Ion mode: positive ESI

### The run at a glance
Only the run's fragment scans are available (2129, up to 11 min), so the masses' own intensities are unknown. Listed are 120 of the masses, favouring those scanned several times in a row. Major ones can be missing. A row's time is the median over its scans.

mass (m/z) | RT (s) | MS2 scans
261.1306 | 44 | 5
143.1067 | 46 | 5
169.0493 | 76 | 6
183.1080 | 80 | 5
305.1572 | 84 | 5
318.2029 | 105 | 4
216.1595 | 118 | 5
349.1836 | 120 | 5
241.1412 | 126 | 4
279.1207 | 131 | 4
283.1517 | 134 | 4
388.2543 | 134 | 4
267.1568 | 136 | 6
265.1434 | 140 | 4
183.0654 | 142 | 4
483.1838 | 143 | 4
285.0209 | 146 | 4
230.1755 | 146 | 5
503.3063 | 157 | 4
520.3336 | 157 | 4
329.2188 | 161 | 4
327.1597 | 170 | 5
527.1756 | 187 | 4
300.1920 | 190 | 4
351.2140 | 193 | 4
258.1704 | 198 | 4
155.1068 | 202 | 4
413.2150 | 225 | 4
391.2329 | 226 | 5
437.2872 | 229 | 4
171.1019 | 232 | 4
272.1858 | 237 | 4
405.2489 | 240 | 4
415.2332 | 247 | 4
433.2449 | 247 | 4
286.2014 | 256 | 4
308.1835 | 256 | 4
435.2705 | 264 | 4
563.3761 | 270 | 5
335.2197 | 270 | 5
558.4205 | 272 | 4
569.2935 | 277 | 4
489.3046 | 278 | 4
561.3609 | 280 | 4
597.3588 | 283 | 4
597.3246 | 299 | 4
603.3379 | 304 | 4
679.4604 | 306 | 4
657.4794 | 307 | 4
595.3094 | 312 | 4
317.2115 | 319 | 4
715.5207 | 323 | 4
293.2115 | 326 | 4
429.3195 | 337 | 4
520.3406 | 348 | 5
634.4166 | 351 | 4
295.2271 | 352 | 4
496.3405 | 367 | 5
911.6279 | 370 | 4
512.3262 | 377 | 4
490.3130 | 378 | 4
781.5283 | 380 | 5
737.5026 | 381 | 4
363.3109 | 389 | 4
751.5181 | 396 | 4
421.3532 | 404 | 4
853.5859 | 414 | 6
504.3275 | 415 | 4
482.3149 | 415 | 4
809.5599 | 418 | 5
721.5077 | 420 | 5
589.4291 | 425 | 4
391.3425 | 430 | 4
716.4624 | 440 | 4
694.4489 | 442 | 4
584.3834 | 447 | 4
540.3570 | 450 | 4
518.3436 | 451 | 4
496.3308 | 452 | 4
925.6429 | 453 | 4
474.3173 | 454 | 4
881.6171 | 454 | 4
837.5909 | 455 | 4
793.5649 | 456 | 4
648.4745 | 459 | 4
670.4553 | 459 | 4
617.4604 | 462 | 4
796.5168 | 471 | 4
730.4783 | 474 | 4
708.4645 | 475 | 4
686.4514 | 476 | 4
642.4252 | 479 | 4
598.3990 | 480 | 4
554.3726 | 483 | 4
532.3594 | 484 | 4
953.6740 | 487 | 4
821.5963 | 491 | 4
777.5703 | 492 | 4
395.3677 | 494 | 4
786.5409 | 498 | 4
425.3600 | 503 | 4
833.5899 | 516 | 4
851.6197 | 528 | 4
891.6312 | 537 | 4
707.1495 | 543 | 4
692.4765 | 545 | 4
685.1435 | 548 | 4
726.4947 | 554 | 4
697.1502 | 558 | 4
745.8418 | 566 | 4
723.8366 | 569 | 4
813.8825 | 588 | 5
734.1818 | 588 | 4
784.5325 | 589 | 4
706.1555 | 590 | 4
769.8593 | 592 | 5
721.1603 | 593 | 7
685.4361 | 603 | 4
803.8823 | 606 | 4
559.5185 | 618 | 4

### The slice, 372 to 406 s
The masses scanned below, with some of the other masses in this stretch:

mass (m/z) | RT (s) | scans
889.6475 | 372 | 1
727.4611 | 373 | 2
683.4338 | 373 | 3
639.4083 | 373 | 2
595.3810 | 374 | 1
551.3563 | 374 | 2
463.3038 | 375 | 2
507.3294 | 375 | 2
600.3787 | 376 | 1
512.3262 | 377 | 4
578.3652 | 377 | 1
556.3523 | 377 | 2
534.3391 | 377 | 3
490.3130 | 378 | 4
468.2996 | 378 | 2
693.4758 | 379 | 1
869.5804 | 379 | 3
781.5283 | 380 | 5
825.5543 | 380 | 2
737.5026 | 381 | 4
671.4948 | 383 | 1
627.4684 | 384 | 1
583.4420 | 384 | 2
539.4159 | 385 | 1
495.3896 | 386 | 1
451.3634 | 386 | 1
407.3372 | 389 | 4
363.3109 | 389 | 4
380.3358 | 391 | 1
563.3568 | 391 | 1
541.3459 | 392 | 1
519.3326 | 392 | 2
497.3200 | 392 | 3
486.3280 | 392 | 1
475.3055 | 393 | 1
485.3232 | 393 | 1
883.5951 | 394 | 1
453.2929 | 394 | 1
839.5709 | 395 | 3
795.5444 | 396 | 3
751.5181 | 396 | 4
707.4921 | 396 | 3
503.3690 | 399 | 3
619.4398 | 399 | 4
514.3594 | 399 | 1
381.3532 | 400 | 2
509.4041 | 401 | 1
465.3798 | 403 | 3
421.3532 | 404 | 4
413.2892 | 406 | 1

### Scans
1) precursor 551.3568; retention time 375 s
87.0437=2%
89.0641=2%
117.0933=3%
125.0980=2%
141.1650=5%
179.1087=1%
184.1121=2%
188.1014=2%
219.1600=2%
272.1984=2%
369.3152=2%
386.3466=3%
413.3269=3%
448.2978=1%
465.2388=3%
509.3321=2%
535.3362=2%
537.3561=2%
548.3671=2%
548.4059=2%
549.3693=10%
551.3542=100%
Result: Best ion formula, uncertain: C29H52NaO8+. Another ion of the same compound would help confirm this.

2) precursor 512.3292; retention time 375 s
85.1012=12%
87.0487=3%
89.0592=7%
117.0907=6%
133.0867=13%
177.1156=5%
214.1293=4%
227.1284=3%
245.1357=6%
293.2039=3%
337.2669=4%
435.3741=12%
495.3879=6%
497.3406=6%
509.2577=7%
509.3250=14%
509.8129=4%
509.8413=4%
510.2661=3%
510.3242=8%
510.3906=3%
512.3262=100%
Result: Small ions: 117.0907 C6H13O2+, 89.0592 C4H9O2+, 85.1012 C6H13+. Often a marker: 89.0592 (polyethylene glycol unit); isomers are possible. No formula scored well. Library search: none.

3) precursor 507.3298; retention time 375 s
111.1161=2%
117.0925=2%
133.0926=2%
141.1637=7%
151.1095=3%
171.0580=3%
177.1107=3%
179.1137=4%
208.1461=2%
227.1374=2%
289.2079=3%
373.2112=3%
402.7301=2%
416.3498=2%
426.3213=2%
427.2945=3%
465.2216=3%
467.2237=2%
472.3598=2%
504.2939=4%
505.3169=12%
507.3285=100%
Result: Best ion formula, uncertain: C29H47O7+. This scan alone may not settle the call.

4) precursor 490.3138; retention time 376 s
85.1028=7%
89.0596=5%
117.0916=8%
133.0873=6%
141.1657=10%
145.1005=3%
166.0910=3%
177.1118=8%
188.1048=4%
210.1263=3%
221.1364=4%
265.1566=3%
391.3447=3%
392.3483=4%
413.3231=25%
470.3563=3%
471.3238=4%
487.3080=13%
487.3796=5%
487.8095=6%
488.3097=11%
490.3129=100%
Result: Small ions: 145.1005 C11H13+, 89.0596 C4H9O2+. Often a marker: 89.0596 (polyethylene glycol unit); isomers are possible. No formula scored well. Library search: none.

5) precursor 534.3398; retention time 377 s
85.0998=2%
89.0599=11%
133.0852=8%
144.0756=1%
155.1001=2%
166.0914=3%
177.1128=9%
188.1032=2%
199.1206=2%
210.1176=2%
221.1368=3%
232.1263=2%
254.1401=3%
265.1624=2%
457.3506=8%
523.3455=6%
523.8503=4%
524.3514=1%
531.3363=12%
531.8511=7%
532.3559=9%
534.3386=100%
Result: Small ions: 89.0599 C4H9O2+. Often a marker: 89.0599 (polyethylene glycol unit); isomers are possible. No formula scored well. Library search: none.

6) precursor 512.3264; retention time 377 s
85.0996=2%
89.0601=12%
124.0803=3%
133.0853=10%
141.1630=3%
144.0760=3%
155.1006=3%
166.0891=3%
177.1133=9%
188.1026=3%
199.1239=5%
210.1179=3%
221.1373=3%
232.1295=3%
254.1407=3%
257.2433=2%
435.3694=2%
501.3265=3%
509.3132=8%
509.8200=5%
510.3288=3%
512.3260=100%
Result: Small ions: 144.0760 C5H10N3O2+, 141.1630 C10H21+, 89.0601 C4H9O2+. Often a marker: 89.0601 (polyethylene glycol unit); isomers are possible. No formula scored well. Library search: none.

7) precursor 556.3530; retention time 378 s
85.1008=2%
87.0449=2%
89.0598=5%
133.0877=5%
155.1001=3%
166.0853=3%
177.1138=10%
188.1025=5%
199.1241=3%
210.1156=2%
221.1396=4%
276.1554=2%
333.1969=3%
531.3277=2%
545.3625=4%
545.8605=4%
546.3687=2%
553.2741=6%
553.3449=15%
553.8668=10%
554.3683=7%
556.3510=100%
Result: Small ions: 89.0598 C4H9O2+, 85.1008 C6H13+. Often a marker: 89.0598 (polyethylene glycol unit); isomers are possible. No formula scored well. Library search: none.

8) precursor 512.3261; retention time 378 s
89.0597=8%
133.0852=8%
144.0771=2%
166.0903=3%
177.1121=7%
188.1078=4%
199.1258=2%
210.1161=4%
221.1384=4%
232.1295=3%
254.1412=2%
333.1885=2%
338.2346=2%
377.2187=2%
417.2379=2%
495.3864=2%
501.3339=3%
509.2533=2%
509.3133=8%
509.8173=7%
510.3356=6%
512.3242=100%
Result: Small ions: 89.0597 C4H9O2+. Often a marker: 89.0597 (polyethylene glycol unit); isomers are possible. No formula scored well. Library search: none.

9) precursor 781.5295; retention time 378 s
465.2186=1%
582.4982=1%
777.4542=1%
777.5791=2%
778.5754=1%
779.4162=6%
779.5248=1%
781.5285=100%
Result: Best ion formula, uncertain: C38H78NaO14+. Another ion of the same compound would help confirm this.

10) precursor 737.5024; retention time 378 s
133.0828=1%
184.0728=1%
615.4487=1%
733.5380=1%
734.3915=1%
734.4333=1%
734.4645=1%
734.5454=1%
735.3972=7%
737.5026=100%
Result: Ion formula C36H74NaO13+; adduct and structure open. Another ion of the same compound would help confirm this.

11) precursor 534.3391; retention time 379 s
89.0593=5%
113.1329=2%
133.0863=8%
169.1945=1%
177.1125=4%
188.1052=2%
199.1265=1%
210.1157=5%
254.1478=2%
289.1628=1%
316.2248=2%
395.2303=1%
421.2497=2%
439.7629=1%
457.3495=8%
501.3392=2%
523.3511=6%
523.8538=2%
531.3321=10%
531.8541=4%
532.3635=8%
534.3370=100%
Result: Small ions: 169.1945 C12H25+, 133.0863 C6H13O3+, 113.1329 C8H17+, 89.0593 C4H9O2+. Often a marker: 133.0863 (polyethylene glycol unit), 89.0593 (polyethylene glycol unit); isomers are possible. No formula scored well. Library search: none.

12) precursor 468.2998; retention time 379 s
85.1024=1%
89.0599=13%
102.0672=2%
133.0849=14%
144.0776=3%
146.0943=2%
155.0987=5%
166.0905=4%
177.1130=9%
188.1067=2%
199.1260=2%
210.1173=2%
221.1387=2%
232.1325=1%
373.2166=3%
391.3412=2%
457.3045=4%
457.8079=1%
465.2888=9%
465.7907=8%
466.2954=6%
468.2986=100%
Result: Small ions: 89.0599 C4H9O2+. Often a marker: 89.0599 (polyethylene glycol unit); isomers are possible. No formula scored well. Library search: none.

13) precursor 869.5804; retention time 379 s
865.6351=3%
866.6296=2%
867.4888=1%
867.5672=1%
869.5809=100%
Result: Best ion formula, uncertain: C42H86NaO16+. Another ion of the same compound would help confirm this.

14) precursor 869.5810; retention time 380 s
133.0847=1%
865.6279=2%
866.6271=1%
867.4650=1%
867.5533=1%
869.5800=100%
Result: Best ion formula, uncertain: C42H86NaO16+. Another ion of the same compound would help confirm this.

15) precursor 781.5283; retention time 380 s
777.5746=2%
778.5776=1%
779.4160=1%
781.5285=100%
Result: Best ion formula, uncertain: C38H78NaO14+. Another ion of the same compound would help confirm this.

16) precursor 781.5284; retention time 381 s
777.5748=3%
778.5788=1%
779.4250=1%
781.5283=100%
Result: Best ion formula, uncertain: C38H78NaO14+. Another ion of the same compound would help confirm this.

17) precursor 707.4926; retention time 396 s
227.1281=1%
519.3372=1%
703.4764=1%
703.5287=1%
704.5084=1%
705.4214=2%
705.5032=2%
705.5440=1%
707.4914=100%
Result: Best ion formula, uncertain: C35H72NaO12+. Another ion of the same compound would help confirm this.

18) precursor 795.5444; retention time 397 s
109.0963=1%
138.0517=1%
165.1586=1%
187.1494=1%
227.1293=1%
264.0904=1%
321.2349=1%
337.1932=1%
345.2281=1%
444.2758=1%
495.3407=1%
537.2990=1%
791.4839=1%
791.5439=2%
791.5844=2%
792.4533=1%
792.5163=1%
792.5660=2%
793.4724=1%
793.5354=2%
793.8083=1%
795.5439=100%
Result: Best ion formula, uncertain: C39H80NaO14+. Another ion of the same compound would help confirm this.

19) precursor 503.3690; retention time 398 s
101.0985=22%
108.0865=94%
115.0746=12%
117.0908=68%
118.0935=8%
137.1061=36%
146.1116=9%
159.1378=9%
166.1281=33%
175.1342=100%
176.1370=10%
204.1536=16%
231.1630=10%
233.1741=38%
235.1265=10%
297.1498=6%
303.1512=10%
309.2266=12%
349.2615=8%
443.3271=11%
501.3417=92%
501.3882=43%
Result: Small ions: 159.1378 C9H19O2+, 117.0908 C6H13O2+. No formula scored well. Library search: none.

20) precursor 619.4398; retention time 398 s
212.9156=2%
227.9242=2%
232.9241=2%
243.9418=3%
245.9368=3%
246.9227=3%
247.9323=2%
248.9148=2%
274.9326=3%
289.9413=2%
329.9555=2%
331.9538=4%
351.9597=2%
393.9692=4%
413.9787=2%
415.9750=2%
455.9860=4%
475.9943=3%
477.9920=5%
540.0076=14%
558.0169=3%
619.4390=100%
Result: Ion formula C31H64NaO10+; adduct and structure open. Another ion of the same compound would help confirm this.

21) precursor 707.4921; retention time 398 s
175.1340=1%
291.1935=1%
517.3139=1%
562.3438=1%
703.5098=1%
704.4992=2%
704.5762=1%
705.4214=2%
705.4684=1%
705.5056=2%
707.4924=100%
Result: Best ion formula, uncertain: C35H72NaO12+. Another ion of the same compound would help confirm this.

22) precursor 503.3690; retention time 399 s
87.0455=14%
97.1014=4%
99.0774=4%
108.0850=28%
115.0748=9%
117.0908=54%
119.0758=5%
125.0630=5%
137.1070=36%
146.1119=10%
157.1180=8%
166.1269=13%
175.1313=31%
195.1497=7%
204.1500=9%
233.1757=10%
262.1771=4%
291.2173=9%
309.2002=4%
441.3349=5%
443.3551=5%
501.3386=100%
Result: Small ions: 137.1070 C8H13N2+, 117.0908 C6H13O2+. No formula scored well. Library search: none.

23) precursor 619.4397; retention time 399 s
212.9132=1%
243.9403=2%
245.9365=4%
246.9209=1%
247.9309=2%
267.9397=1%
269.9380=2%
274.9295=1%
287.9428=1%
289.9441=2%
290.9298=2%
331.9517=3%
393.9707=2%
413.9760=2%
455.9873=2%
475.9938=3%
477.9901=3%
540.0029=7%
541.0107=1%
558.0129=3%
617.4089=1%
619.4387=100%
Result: Ion formula C31H64NaO10+; adduct and structure open. Another ion of the same compound would help confirm this.

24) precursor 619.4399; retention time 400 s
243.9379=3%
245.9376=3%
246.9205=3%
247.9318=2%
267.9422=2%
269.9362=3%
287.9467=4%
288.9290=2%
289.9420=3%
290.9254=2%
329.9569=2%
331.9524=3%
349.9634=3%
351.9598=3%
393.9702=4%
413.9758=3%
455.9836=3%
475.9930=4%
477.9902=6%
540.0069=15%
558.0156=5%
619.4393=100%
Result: Best ion formula, uncertain: C31H64NaO10+. Another ion of the same compound would help confirm this.

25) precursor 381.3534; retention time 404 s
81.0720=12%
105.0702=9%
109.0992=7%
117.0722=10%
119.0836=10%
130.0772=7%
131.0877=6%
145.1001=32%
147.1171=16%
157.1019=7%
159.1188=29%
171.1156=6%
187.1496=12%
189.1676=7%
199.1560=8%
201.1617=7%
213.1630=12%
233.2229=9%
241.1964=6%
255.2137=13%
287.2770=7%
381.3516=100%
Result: Best ion formula, uncertain: C28H45+. This scan alone may not settle the call.

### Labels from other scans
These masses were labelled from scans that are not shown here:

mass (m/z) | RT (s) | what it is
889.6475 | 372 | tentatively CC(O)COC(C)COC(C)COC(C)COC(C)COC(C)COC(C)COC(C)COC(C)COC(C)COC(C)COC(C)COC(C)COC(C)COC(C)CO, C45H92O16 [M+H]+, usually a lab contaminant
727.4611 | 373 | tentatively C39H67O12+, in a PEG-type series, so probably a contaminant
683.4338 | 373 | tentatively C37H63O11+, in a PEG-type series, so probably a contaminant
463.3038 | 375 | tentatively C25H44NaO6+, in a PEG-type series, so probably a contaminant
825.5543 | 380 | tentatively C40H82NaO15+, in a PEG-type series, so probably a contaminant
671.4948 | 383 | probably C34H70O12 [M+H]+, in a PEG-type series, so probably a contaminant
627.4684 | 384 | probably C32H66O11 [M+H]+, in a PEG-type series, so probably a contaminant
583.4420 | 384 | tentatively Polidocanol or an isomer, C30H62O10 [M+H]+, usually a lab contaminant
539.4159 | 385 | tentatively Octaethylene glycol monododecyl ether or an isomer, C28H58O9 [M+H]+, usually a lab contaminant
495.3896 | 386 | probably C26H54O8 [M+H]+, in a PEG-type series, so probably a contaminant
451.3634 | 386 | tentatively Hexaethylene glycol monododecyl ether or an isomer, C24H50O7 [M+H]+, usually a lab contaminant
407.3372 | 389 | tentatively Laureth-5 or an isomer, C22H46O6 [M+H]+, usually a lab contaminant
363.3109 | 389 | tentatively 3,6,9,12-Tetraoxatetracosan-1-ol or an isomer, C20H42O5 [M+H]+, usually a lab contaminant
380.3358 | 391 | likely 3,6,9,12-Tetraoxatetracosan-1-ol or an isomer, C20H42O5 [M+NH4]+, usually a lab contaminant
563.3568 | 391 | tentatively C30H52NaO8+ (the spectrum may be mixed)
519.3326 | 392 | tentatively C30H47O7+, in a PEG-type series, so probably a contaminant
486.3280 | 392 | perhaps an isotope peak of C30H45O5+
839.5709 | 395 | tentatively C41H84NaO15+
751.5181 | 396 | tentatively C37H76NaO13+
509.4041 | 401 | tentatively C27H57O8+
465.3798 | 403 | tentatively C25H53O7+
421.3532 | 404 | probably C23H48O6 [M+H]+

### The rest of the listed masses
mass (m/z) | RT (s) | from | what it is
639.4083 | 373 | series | likely a PEG-type polymer or detergent, one of a series with steps of C2H4O
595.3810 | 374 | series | likely a PEG-type polymer or detergent, one of a series with steps of C2H4O
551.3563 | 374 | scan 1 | tentatively C29H52NaO8+, in a PEG-type series, so probably a contaminant
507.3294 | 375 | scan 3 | tentatively C29H47O7+, in a PEG-type series, so probably a contaminant
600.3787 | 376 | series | likely a PEG-type polymer or detergent, one of a series with steps of C2H4O
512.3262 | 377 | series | likely a PEG-type polymer or detergent, one of a series with steps of C2H4O
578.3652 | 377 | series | likely a PEG-type polymer or detergent, one of a series with steps of C2H4O
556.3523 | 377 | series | likely a PEG-type polymer or detergent, one of a series with steps of C2H4O
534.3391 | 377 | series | likely a PEG-type polymer or detergent, one of a series with steps of C2H4O
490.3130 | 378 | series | likely a PEG-type polymer or detergent, one of a series with steps of C2H4O
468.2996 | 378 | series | likely a PEG-type polymer or detergent, one of a series with steps of C2H4O
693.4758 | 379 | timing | probably [M+Na]+ of the molecule that gives 671.4948 (C34H70O12), in a PEG-type series, so probably a contaminant
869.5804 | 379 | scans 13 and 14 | tentatively C42H86NaO16+, in a PEG-type series, so probably a contaminant
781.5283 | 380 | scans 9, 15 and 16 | tentatively C38H78NaO14+, in a PEG-type series, so probably a contaminant
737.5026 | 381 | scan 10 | probably C36H74NaO13+, in a PEG-type series, so probably a contaminant
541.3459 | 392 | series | likely a PEG-type polymer or detergent, one of a series with steps of C2H4O
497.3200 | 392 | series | likely a PEG-type polymer or detergent, one of a series with steps of C2H4O
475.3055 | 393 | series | likely a PEG-type polymer or detergent, one of a series with steps of C2H4O
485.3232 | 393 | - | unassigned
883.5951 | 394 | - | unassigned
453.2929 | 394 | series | likely a PEG-type polymer or detergent, one of a series with steps of C2H4O
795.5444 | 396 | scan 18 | tentatively C39H80NaO14+
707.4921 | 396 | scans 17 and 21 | tentatively C35H72NaO12+
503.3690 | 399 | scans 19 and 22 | unassigned
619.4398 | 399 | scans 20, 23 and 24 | probably C31H64NaO10+
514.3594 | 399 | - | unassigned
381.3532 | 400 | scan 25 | tentatively C28H45+
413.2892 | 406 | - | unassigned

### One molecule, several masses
- At 383 s, 2 masses probably come from one molecule, C34H70O12, in a PEG-type series, so probably a contaminant: 671.4948 [M+H]+ and 693.4758 [M+Na]+.